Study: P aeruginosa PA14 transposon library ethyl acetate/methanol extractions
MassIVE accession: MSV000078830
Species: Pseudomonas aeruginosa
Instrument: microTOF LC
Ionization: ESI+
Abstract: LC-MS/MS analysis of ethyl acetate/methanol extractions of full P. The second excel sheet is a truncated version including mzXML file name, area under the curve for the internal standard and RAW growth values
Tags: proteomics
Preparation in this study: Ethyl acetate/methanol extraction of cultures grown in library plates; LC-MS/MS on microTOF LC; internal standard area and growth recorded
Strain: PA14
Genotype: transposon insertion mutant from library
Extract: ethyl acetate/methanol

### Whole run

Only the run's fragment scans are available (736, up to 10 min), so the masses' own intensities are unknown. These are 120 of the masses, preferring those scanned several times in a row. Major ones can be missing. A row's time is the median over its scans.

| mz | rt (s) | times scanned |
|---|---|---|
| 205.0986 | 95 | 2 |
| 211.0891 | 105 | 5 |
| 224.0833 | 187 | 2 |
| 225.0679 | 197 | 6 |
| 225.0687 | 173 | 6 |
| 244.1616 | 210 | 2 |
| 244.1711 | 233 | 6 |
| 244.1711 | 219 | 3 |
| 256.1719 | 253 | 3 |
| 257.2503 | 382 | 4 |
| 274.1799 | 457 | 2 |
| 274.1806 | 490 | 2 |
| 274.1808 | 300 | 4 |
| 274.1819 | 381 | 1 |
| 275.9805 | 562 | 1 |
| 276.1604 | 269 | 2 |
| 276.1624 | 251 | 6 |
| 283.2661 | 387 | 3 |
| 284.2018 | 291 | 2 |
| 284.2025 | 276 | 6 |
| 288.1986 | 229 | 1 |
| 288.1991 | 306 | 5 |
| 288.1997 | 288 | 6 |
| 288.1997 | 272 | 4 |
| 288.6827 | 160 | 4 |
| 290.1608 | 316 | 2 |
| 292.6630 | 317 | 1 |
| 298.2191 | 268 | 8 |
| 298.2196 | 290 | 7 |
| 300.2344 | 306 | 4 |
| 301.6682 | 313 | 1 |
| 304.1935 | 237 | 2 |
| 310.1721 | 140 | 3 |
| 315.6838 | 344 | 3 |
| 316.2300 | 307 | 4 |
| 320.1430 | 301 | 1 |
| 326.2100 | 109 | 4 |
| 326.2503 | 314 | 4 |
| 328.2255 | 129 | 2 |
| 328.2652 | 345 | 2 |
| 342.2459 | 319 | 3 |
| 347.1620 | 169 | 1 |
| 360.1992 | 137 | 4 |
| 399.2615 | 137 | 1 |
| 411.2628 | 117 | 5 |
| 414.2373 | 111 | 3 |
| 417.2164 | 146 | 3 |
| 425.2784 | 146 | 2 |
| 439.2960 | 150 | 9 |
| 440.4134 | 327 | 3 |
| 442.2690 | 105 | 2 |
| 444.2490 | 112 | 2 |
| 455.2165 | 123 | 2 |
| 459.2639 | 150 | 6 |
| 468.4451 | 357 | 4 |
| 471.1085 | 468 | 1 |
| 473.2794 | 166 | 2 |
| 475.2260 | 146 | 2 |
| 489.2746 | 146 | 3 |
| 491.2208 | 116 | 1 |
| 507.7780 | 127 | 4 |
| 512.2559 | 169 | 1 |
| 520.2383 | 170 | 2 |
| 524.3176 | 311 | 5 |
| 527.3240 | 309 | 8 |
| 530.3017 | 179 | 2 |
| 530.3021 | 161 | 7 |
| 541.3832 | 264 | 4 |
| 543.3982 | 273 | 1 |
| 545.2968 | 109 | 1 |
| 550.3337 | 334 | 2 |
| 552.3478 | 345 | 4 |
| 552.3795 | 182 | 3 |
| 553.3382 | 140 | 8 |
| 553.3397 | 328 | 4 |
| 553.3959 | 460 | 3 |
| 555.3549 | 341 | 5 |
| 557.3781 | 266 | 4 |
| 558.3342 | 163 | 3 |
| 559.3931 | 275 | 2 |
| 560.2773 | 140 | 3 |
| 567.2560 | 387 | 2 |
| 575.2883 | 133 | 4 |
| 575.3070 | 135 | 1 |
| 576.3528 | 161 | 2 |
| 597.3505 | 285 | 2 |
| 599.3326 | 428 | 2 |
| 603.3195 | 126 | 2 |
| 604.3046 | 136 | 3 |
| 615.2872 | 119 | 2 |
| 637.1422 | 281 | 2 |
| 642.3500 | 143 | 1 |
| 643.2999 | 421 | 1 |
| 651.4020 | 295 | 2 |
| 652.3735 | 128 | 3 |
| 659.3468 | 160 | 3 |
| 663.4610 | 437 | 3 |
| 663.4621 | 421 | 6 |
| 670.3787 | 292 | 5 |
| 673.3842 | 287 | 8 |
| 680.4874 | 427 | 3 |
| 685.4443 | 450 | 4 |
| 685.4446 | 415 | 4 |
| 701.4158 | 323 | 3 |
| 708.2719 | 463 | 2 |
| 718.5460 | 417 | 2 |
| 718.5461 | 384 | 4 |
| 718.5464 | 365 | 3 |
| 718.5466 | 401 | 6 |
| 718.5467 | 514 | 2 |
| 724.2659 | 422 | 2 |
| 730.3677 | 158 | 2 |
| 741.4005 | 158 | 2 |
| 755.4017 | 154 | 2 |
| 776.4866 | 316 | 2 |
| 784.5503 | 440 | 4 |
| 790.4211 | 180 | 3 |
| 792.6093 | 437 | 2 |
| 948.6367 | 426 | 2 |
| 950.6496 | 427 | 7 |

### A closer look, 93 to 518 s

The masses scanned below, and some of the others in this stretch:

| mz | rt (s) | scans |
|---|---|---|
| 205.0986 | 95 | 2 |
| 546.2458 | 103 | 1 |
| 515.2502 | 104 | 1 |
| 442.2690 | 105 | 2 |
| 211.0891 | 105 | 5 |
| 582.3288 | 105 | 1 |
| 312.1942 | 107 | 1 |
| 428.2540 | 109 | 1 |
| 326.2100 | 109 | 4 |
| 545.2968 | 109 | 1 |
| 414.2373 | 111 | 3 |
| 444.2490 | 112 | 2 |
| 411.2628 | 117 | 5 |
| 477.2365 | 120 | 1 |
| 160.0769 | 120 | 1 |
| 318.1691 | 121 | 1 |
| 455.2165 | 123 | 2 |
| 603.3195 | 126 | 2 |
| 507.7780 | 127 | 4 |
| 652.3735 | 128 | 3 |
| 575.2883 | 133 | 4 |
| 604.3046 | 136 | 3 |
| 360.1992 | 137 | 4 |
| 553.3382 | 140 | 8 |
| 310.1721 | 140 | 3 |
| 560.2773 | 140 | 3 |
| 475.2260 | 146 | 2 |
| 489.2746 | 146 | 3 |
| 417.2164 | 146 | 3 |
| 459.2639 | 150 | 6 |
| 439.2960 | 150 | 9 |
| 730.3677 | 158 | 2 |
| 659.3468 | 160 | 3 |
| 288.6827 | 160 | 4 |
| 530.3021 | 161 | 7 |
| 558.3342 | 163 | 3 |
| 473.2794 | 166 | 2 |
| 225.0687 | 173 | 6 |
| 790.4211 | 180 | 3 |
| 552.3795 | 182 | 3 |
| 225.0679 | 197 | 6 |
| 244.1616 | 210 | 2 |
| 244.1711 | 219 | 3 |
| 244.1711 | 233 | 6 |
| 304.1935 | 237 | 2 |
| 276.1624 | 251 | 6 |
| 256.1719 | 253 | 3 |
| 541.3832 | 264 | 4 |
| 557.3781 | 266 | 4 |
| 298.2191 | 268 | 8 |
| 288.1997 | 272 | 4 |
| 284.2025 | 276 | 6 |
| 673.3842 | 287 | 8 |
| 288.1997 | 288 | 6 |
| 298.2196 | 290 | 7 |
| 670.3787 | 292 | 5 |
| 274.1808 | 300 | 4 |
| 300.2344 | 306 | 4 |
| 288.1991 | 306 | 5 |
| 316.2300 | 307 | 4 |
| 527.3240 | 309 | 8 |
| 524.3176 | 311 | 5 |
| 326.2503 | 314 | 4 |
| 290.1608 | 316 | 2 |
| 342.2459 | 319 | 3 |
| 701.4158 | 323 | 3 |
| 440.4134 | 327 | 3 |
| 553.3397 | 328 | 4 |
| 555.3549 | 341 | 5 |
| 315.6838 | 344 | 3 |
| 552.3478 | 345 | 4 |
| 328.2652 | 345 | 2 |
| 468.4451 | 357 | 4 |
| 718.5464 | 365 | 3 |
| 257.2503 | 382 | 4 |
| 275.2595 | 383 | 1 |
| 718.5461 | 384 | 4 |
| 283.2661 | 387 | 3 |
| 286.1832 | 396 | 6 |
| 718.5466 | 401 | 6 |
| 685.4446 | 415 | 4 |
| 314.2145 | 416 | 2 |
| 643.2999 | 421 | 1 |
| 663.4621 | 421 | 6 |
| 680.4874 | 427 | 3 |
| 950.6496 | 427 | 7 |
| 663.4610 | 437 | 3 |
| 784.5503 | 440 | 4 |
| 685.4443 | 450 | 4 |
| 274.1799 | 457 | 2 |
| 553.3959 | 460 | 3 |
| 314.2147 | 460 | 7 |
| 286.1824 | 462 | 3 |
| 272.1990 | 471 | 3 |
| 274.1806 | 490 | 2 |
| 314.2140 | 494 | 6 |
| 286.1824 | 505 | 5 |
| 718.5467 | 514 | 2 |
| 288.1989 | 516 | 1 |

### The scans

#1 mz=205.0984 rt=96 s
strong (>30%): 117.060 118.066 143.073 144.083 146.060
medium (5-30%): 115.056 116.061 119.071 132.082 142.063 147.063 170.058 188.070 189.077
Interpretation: Likely Tryptophan, NC(Cc1c[nH]c2ccccc12)C(=O)O (C11H12N2O2, [M+H]+).
Peaks: 115.056 = C9H7+ (C2H6N2O2 lost) | 118.066 = C8H8N+ from *c1c[nH]c2ccccc12 | 132.082 = C9H10N+ from *Cc1c[nH]c2ccccc12 | 142.063 = C10H8N+ (CH5NO2 lost) | 146.060 = C9H8NO+ (C2H5NO lost) | 170.058 = C11H8NO+ (H2O + NH3 lost) | 188.070 = C11H10NO2+ (NH3 lost)
Possible structures for C11H12N2O2 [M+H]+ (probability): Tryptophan, NC(Cc1c[nH]c2ccccc12)C(=O)O (71%) | something else (29%)

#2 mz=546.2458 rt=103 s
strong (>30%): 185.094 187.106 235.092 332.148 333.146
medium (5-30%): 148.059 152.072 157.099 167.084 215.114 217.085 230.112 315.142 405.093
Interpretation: Ion C22H36N5O11+, likely [M+H]+ of C22H35N5O11; structure open. This scan alone may not settle the call.
Peaks: 152.072 = C8H10NO2+ | 157.099 = C7H13N2O2+ | 167.084 = C13H11+ | 215.114 = C8H15N4O3+ | 230.112 = C9H16N3O4+ | 235.092 = C8H15N2O6+ | 333.146 = C17H21N2O5+ | 405.093 = C13H17N4O11+
Possible structures for C22H35N5O11 [M+H]+ (probability): CC(C)C(NC(=O)C(N)CC(=O)O)C(=O)N1CCCC1C(=O)NC(CO)C(=O)NC(CCC(=O)O)C(=O)O (in silico) (17%) | something else (83%)

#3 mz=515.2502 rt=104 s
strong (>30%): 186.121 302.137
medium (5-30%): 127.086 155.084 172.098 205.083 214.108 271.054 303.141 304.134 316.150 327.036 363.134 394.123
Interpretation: Ion C21H35N6O9+, likely [M+H]+ of C21H34N6O9; structure open. This scan alone may not settle the call.
Peaks: 127.086 = C6H11N2O+ | 155.084 = C12H11+ | 172.098 = C8H14NO3+ | 316.150 = C13H22N3O6+
Possible structures for C21H34N6O9 [M+H]+ (probability): CC(C)C(NC(=O)C(N)CC(N)=O)C(=O)N1CCCC1C(=O)NCC(=O)NC(CCC(=O)O)C(=O)O (in silico) (17%) | something else (83%)

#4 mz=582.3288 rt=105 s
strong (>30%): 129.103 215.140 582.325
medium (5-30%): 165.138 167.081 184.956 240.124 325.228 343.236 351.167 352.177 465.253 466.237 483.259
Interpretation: Ion C26H44N7O8+, likely [M+H]+ of C26H43N7O8; structure open. This scan alone may not settle the call.
Peaks: 129.103 = C6H13N2O+ | 165.138 = C10H17N2+ | 167.081 = C8H11N2O2+ | 215.140 = C10H19N2O3+ | 325.228 = C21H29N2O+ | 351.167 = C16H23N4O5+ | 466.237 = C20H32N7O6+ | 483.259 = C21H35N6O7+ (C5H9NO lost) | 582.325 = C26H44N7O8+ precursor
Possible structures for C26H43N7O8 [M+H]+ (probability): CC(C)C(NC(=O)C1CCCN1C(=O)C(CCCCN)NC(=O)C(CCC(N)=O)NC(=O)C1CCC(=O)N1)C(=O)O (in silico) (14%) | something else (86%)

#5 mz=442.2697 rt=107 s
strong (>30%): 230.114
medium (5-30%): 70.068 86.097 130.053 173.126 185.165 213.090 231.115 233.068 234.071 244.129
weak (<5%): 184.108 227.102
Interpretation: Ion C20H36N5O6+, likely [M+H]+ of C20H35N5O6; structure open.
Peaks: 86.097 = C5H12N+ | 184.108 = C8H14N3O2+ | 185.165 = C10H21N2O+ | 213.090 = C14H13O2+ | 227.102 = C10H15N2O4+ | 230.114 = C9H16N3O4+ | 233.068 = C10H9N4O3+ | 244.129 = C10H18N3O4+
Possible structures for C20H35N5O6 [M+H]+ (probability): CCC(C)C(N)C(=O)NC(C(=O)N1CCCC1C(=O)NC(CC(N)=O)C(=O)O)C(C)C (in silico) (6%) | CC(C)CC(N)C(=O)NC(C(=O)N1CCCC1C(=O)NC(CC(N)=O)C(=O)O)C(C)C (in silico) (4%) | something else (90%)

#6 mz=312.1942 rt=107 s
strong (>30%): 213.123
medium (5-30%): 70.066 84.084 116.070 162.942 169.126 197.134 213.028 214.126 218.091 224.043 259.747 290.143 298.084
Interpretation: Likely Val-pro-pro, CC(C)C(N)C(=O)N1CCCC1C(=O)N1CCCC1C(=O)O or a close isomer (C15H25N3O4, [M+H]+).
Peaks: 70.066 = C4H8N+ | 116.070 = C5H10NO2+ | 213.123 = C10H17N2O3+ (C5H9NO lost)

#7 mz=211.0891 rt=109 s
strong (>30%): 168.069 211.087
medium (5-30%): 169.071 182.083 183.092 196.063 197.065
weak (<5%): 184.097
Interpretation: Likely Pyocyanin, C[n+]1c2ccccc2nc2c([O-])cccc21 (C13H10N2O, [M+H]+).
Peaks: 183.092 = C12H11N2+ (CO lost) | 211.087 = C13H11N2O+ precursor
Possible structures for C13H10N2O [M+H]+ (probability): Pyocyanin, C[n+]1c2ccccc2nc2c([O-])cccc21 (89%) | something else (11%)

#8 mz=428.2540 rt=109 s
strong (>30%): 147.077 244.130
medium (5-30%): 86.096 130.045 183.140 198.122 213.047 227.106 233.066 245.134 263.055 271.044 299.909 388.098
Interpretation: Ion C19H34N5O6+, likely [M+H]+ of C19H33N5O6; structure open. This scan alone may not settle the call.
Peaks: 86.096 = C5H12N+ | 147.077 = C5H11N2O3+ | 227.106 = C15H15O2+ | 233.066 = C10H9N4O3+ | 244.130 = C10H18N3O4+
Possible structures for C19H33N5O6 [M+H]+ (probability): CCC(C)C(NC(=O)C(C)N)C(=O)N1CCCC1C(=O)NC(CCC(N)=O)C(=O)O (in silico) (11%) | CC(C)CC(NC(=O)C(C)N)C(=O)N1CCCC1C(=O)NC(CCC(N)=O)C(=O)O (in silico) (7%) | something else (82%)

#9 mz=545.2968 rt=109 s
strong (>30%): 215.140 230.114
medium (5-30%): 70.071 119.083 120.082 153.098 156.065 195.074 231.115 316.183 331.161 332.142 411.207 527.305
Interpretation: Ion C23H41N6O9+, likely [M+H]+ of C23H40N6O9; structure open. This scan alone may not settle the call.
Peaks: 119.083 = C4H11N2O2+ | 120.082 = C8H10N+ | 156.065 = C7H10NO3+ | 215.140 = C10H19N2O3+ | 230.114 = C9H16N3O4+ | 331.161 = C13H23N4O6+
Possible structures for C23H40N6O9 [M+H]+ (probability): CC(C)C(NC(=O)C1CCCN1C(=O)C(NC(=O)C(CCC(N)=O)NC(=O)C(N)C(C)O)C(C)O)C(=O)O (in silico) (18%) | something else (82%)

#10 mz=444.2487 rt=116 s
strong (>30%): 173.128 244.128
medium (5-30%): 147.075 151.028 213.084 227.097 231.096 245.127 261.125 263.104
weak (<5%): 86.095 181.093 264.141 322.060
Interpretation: Ion C19H34N5O7+, likely [M+H]+ of C19H33N5O7; structure open. This scan alone may not settle the call.
Peaks: 86.095 = C5H12N+ | 173.128 = C8H17N2O2+ | 181.093 = C4H13N4O4+ | 213.084 = C4H13N4O6+ | 227.097 = C5H15N4O6+
Possible structures for C19H33N5O7 [M+H]+ (probability): CC(C)C(NC(=O)C(N)C(C)O)C(=O)N1CCCC1C(=O)NC(CCC(N)=O)C(=O)O (in silico) (6%) | CCC(C)C(NC(=O)C(N)CO)C(=O)N1CCCC1C(=O)NC(CCC(N)=O)C(=O)O (in silico) (4%) | something else (90%)

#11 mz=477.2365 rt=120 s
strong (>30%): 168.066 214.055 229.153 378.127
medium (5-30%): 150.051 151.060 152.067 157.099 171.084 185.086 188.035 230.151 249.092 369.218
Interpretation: Tentative composition C20H37N4O7S+. This scan alone may not settle the call.
Peaks: 150.051 = C3H8N3O4+ | 152.067 = C3H10N3O4+ | 168.066 = C8H10NO3+ | 171.084 = C9H15OS+ | 229.153 = C11H21N2O3+ | 230.151 = C10H20N3O3+

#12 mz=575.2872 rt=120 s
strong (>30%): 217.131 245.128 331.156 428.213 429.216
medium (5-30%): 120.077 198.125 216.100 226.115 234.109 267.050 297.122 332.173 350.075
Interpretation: Likely NC(=O)CCC(NC(=O)C1CCCN1C(=O)C1CCCN1C(=O)C(N)Cc1ccccc1)C(=O)NC(CO)C(=O)O or a close isomer (C27H38N6O8, [M+H]+). This scan alone may not settle the call.
Peaks: 120.077 = C3H10N3O2+ | 198.125 = C9H16N3O2+ | 226.115 = C5H16N5O5+ | 234.109 = C8H16N3O5+ | 245.128 = C14H17N2O2+ | 350.075 = C13H12N5O7+

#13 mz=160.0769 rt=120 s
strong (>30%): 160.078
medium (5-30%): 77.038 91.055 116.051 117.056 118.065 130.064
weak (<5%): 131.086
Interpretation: Tentative composition C10H10NO+. This scan alone may not settle the call.
Peaks: 77.038 = C6H5+ (C4H5NO lost) | 91.055 = C7H7+ (C3H3NO lost) | 116.051 = C8H6N+ (C2H4O lost) | 118.065 = C8H8N+ (C2H2O lost) | 130.064 = C9H8N+ (CH2O lost)
Possible structures (probability): Hydroxymethylquinoline, Cc1cc(O)c2ccccc2n1 as [M+H]+ (32%) | Echinopsine, C[n+]1ccc(O)c2ccccc21 as [M+H]+ (4%) | 1-methyl-2-quinolinone, C[n+]1c(O)ccc2ccccc21 as [M+H]+ (3%) | something else (61%)

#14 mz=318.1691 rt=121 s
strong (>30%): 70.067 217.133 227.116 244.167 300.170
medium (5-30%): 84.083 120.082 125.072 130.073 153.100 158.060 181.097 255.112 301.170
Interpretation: Tentative composition C18H24NO4+. This scan alone may not settle the call. Some main peaks are unassigned, so the spectrum may be mixed.

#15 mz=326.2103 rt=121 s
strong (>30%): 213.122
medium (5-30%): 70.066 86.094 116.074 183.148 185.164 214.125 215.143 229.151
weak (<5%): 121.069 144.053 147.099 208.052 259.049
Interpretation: Tentatively Ile-Pro-Pro, CCC(C)C(N)C(=O)N1CCCC1C(=O)N1CCCC1C(=O)O or a related isomer (C16H27N3O4, [M+H]+).
Peaks: 70.066 = C4H8N+ | 183.148 = C10H19N2O+ | 185.164 = C10H21N2O+ | 213.122 = C10H17N2O3+ | 215.143 = C15H19O+
Possible structures for C16H27N3O4 [M+H]+ (probability): Ile-Pro-Pro, CCC(C)C(N)C(=O)N1CCCC1C(=O)N1CCCC1C(=O)O (32%) | Leu-Pro-Pro, CC(C)CC(N)C(=O)N1CCCC1C(=O)N1CCCC1C(=O)O (26%) | something else (42%)

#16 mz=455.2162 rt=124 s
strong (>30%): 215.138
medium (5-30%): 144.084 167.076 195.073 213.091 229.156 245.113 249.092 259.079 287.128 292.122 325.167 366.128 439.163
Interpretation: Ion C20H31N4O8+, likely [M+H]+ of C20H30N4O8; structure open. This scan alone may not settle the call.
Peaks: 195.073 = C4H11N4O5+ | 213.091 = C14H13O2+ | 215.138 = C10H19N2O3+ | 245.113 = C10H17N2O5+ | 249.092 = C17H13O2+ | 259.079 = C11H15O7+ | 287.128 = C17H19O4+ | 366.128 = C16H20N3O7+ (C4H11NO lost)
Possible structures for C20H30N4O8 [M+H]+ (probability): CC(C)C(NC(=O)C1CCCN1C(=O)C(CCC(=O)O)NC(=O)C1CCC(=O)N1)C(=O)O (in silico) (13%) | something else (87%)

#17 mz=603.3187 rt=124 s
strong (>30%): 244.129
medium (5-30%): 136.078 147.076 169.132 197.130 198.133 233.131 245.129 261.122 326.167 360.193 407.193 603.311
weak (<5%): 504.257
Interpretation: Likely CC(C)C(N)C(=O)N1CCCC1C(=O)NC(Cc1ccc(O)cc1)C(=O)N1CCCC1C(=O)NC(CCC(N)=O)C(=O)O or a close isomer (C29H42N6O8, [M+H]+).
Peaks: 147.076 = C5H11N2O3+ | 197.130 = C10H17N2O2+ | 244.129 = C10H18N3O4+ | 245.129 = C14H17N2O2+ | 603.311 = C29H43N6O8+ precursor

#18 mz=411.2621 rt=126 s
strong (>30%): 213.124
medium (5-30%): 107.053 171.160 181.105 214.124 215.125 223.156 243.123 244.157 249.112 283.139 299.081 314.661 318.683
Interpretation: Tentatively CC(C)C(N)C(=O)NC(C(=O)N1CCCC1C(=O)N1CCCC1C(=O)O)C(C)C or a related isomer (C20H34N4O5, [M+H]+). This scan alone may not settle the call.
Peaks: 171.160 = C8H19N4+ | 213.124 = C10H17N2O3+ | 214.124 = C14H16NO+ | 243.123 = C12H19O5+ | 249.112 = C14H17O4+ | 283.139 = C12H19N4O4+

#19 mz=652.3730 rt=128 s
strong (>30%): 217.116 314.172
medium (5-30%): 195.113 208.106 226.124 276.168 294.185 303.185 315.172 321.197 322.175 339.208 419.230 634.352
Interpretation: Ion C30H50N7O9+, likely [M+H]+ of C30H49N7O9; structure open.
Peaks: 195.113 = C10H15N2O2+ | 321.197 = C21H25N2O+ | 634.352 = C30H48N7O8+ (H2O lost)
Possible structures for C30H49N7O9 [M+H]+ (probability): CC(C)CC(NC(=O)C1CCCN1C(=O)C(N)CCC(N)=O)C(=O)N1CCCC1C(=O)N1CCCC1C(=O)NC(C(=O)O)C(C)O (in silico) (13%) | something else (87%)

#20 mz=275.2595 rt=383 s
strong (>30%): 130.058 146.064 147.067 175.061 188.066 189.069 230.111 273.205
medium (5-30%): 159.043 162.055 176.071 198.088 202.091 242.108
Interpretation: Tentative composition C16H35O3+. Another ion of the same compound would help confirm this.

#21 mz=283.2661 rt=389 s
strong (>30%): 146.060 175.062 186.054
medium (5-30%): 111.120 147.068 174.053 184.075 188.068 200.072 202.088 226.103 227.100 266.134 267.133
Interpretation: Tentative composition C18H35O2+. This scan alone may not settle the call. Some main peaks are unassigned, so the spectrum may be mixed.

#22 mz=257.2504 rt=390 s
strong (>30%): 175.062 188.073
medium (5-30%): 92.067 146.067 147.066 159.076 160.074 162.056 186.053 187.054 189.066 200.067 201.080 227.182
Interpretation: Tentative composition C16H33O2+. This scan alone may not settle the call. Some main peaks are unassigned, so the spectrum may be mixed.

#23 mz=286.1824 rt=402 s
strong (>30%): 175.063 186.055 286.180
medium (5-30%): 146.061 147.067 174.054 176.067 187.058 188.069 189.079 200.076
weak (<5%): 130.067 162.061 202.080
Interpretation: Probably not a sample metabolite as such: calcium adduct ion, CaC15H29NNa+.

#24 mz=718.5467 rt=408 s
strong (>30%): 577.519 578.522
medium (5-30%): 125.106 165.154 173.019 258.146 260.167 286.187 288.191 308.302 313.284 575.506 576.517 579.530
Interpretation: Tentative composition C39H77NO8P+. This scan alone may not settle the call.
Peaks: 575.506 = C37H67O4+ | 577.519 = C37H69O4+

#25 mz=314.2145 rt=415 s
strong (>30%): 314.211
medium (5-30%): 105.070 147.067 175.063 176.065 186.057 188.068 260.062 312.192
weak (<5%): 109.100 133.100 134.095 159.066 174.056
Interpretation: Tentative composition C20H28NO2+.
Peaks: 105.070 = C8H9+ | 109.100 = C8H13+ | 133.100 = C10H13+ | 134.095 = C9H12N+ | 174.056 = C10H8NO2+ | 186.057 = C11H8NO2+ | 188.068 = C11H10NO2+ | 314.211 = C20H28NO2+ precursor
Possible structures for C20H27NO2 [M+H]+ (probability): 1-hydroxy-2-[(Z)-undec-4-enyl]quinolin-4-one, CCCCCCC=CCCCc1cc(=O)c2ccccc2n1O (14%) | 1-methoxy-3-methyl-2-[(E)-non-2-enyl]quinolin-4-one, CCCCCCC=CCc1c(C)c(=O)c2ccccc2n1OC (6%) | something else (80%)

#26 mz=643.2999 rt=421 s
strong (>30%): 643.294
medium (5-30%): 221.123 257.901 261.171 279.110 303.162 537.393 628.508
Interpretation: Tentative composition C33H50NaO7P2+. Another ion of the same compound would help confirm this.

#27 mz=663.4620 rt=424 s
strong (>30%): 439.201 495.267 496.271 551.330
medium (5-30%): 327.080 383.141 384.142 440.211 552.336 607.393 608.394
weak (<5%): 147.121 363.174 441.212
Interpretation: Likely Tris(2,4-di-tert-butylphenyl)phosphate, CC(C)(C)c1ccc(OP(=O)(Oc2ccc(C(C)(C)C)cc2C(C)(C)C)Oc2ccc(C(C)(C)C)cc2C(C)(C)C)c(C(C)(C)C)c1 (C42H63O4P, [M+H]+). Class: Organic phosphoric acids and derivatives.
Peaks: 383.141 = C22H24O4P+ | 439.201 = C26H32O4P+ | 495.267 = C30H40O4P+ | 551.330 = C34H48O4P+ | 607.393 = C38H56O4P+ (C4H8 lost)
Possible structures for C42H63O4P [M+H]+ (probability): Tris(2,4-di-tert-butylphenyl)phosphate, CC(C)(C)c1ccc(OP(=O)(Oc2ccc(C(C)(C)C)cc2C(C)(C)C)Oc2ccc(C(C)(C)C)cc2C(C)(C)C)c(C(C)(C)C)c1 (84%) | something else (16%)

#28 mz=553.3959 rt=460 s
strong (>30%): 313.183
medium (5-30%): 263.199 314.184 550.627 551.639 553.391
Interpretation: Tentative composition C30H58NaO5S+. Another ion of the same compound would help confirm this.

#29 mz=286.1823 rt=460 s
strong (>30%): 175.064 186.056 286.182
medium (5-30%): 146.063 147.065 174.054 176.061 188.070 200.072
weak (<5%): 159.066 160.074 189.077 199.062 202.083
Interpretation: Probably not a sample metabolite as such: calcium adduct ion, CaC15H29NNa+.

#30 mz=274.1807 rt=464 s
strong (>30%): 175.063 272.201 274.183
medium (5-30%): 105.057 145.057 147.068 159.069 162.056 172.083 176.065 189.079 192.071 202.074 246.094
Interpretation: Ion C17H24NO2+, likely [M+H]+ of C17H23NO2; structure open.

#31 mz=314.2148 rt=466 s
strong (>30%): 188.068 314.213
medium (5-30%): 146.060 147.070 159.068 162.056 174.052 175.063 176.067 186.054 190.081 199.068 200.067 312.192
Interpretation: Composition C20H28NO2+; not identified further. This scan alone may not settle the call.

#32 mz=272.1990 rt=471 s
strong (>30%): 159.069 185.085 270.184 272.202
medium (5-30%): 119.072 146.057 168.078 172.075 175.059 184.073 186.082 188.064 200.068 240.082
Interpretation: Tentative composition C18H26NO+.

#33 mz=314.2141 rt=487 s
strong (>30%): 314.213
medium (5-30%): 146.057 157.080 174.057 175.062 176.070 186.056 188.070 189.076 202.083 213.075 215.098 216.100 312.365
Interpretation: Tentative composition C20H28NO2+.

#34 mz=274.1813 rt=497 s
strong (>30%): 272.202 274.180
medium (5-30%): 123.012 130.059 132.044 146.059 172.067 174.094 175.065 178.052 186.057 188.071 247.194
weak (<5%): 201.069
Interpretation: Tentative composition C17H24NO2+.

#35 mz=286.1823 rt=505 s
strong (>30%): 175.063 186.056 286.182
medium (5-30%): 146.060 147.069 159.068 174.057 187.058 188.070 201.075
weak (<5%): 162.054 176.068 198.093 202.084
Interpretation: Probably not a sample metabolite as such: calcium adduct ion, CaC15H29NNa+.

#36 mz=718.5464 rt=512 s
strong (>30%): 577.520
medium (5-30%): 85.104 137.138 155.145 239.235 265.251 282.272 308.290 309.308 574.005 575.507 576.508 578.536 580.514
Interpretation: Ion C39H77NO8P+, likely [M+H]+ of C39H76NO8P; structure open.
Peaks: 155.145 = C10H19O+ | 239.235 = C16H31O+ | 265.251 = C18H33O+ | 575.507 = C37H67O4+ | 577.520 = C37H69O4+

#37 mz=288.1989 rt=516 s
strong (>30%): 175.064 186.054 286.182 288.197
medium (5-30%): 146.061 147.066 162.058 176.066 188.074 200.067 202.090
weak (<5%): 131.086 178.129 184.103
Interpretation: Probably not a sample metabolite as such: calcium adduct ion, CaC17H30N+.

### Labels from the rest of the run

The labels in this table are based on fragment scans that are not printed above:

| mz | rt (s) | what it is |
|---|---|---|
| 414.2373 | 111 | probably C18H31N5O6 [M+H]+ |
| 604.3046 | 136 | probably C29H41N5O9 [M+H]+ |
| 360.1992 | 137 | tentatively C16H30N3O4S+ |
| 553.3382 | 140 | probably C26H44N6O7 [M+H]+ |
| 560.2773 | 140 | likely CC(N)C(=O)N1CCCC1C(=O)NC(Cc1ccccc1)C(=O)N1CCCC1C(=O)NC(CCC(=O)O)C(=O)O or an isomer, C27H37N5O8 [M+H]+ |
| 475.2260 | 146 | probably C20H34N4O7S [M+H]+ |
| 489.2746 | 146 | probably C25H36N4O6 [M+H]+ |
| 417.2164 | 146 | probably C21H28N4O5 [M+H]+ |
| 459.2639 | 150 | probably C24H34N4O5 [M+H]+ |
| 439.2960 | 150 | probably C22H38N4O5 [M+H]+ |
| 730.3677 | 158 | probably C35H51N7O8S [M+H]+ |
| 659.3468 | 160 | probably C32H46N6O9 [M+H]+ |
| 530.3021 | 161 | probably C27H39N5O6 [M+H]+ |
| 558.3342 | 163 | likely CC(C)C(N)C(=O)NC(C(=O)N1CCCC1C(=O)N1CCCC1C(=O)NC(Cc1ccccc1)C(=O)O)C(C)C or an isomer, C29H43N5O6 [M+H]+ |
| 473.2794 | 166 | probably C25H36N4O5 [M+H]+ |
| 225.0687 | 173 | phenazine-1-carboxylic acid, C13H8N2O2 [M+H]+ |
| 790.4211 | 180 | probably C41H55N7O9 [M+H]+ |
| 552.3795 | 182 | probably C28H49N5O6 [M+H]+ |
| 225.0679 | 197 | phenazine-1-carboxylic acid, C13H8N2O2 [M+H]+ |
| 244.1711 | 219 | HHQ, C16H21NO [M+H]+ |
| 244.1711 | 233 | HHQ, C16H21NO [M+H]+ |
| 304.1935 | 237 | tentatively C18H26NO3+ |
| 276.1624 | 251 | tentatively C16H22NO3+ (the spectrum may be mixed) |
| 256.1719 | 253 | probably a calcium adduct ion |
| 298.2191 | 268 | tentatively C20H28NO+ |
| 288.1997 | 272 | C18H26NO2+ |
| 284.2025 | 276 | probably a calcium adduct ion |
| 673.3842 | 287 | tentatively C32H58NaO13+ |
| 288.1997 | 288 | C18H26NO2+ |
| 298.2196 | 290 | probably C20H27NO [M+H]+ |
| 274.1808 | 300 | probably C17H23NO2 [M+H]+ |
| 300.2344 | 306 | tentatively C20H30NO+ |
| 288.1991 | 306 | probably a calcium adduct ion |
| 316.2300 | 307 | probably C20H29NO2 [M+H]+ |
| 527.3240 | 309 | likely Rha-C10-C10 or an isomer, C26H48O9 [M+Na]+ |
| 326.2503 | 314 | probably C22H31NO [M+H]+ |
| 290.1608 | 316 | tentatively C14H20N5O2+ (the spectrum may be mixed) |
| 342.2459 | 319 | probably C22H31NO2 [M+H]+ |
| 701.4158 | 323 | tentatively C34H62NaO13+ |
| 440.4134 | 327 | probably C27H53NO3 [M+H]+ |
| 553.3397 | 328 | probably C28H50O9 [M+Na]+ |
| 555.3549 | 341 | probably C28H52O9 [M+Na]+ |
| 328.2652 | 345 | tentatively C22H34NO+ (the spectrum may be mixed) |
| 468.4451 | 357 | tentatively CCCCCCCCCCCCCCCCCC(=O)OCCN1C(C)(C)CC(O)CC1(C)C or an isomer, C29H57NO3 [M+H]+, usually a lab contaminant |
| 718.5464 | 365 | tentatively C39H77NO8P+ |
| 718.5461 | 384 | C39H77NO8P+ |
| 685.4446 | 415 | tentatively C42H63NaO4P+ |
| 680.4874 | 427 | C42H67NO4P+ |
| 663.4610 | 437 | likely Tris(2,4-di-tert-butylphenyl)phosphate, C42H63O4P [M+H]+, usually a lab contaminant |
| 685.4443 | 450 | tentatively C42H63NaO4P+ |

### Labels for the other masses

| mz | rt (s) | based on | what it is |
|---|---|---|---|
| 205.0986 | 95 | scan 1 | likely Tryptophan, C11H12N2O2 [M+H]+ |
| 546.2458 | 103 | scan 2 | probably C22H35N5O11 [M+H]+ |
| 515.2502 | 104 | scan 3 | probably C21H34N6O9 [M+H]+ |
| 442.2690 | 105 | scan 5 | probably C20H35N5O6 [M+H]+ |
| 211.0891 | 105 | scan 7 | likely Pyocyanin, C13H10N2O [M+H]+ |
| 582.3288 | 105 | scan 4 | probably C26H43N7O8 [M+H]+ |
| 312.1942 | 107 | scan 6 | likely Val-pro-pro or an isomer, C15H25N3O4 [M+H]+ |
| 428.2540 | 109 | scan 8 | probably C19H33N5O6 [M+H]+ |
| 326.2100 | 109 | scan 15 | tentatively Ile-Pro-Pro or an isomer, C16H27N3O4 [M+H]+ |
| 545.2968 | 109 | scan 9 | probably C23H40N6O9 [M+H]+ |
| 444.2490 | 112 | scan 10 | probably C19H33N5O7 [M+H]+ |
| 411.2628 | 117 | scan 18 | tentatively CC(C)C(N)C(=O)NC(C(=O)N1CCCC1C(=O)N1CCCC1C(=O)O)C(C)C or an isomer, C20H34N4O5 [M+H]+ |
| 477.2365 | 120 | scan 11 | tentatively C20H37N4O7S+ |
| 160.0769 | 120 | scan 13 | tentatively C10H10NO+ |
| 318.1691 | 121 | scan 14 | tentatively C18H24NO4+ (the spectrum may be mixed) |
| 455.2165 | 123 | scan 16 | probably C20H30N4O8 [M+H]+ |
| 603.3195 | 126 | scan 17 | likely CC(C)C(N)C(=O)N1CCCC1C(=O)NC(Cc1ccc(O)cc1)C(=O)N1CCCC1C(=O)NC(CCC(N)=O)C(=O)O or an isomer, C29H42N6O8 [M+H]+ |
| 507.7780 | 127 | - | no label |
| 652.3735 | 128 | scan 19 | probably C30H49N7O9 [M+H]+ |
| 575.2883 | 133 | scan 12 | likely NC(=O)CCC(NC(=O)C1CCCN1C(=O)C1CCCN1C(=O)C(N)Cc1ccccc1)C(=O)NC(CO)C(=O)O or an isomer, C27H38N6O8 [M+H]+ |
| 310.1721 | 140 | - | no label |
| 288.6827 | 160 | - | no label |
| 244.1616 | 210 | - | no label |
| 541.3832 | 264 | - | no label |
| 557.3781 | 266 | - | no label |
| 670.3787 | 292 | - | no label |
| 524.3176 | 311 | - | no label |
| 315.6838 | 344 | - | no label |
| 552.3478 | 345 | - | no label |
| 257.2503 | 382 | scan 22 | tentatively C16H33O2+ (the spectrum may be mixed) |
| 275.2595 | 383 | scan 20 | tentatively C16H35O3+ |
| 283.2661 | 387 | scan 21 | tentatively C18H35O2+ (the spectrum may be mixed) |
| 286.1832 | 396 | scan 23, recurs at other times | probably a calcium adduct ion (perhaps background, or a peak's tail) |
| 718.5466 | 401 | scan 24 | tentatively C39H77NO8P+ |
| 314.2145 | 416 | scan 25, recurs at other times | tentatively C20H28NO2+ (perhaps background, or a peak's tail) |
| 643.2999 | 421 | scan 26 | tentatively C33H50NaO7P2+ |
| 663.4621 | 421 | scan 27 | likely Tris(2,4-di-tert-butylphenyl)phosphate, C42H63O4P [M+H]+, usually a lab contaminant |
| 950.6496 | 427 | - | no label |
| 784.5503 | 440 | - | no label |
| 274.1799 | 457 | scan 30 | probably C17H23NO2 [M+H]+ |
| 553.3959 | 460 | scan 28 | tentatively C30H58NaO5S+ |
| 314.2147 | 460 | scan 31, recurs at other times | probably C20H28NO2+ (perhaps background, or a peak's tail) |
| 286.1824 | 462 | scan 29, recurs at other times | probably a calcium adduct ion (perhaps background, or a peak's tail) |
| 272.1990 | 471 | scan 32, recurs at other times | tentatively C18H26NO+ (perhaps background, or a peak's tail) |
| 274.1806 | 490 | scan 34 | tentatively C17H24NO2+ |
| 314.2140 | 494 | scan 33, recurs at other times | tentatively C20H28NO2+ (perhaps background, or a peak's tail) |
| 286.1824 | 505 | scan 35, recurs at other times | probably a calcium adduct ion (perhaps background, or a peak's tail) |
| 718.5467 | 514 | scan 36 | probably C39H76NO8P [M+H]+ |
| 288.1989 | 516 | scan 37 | probably a calcium adduct ion |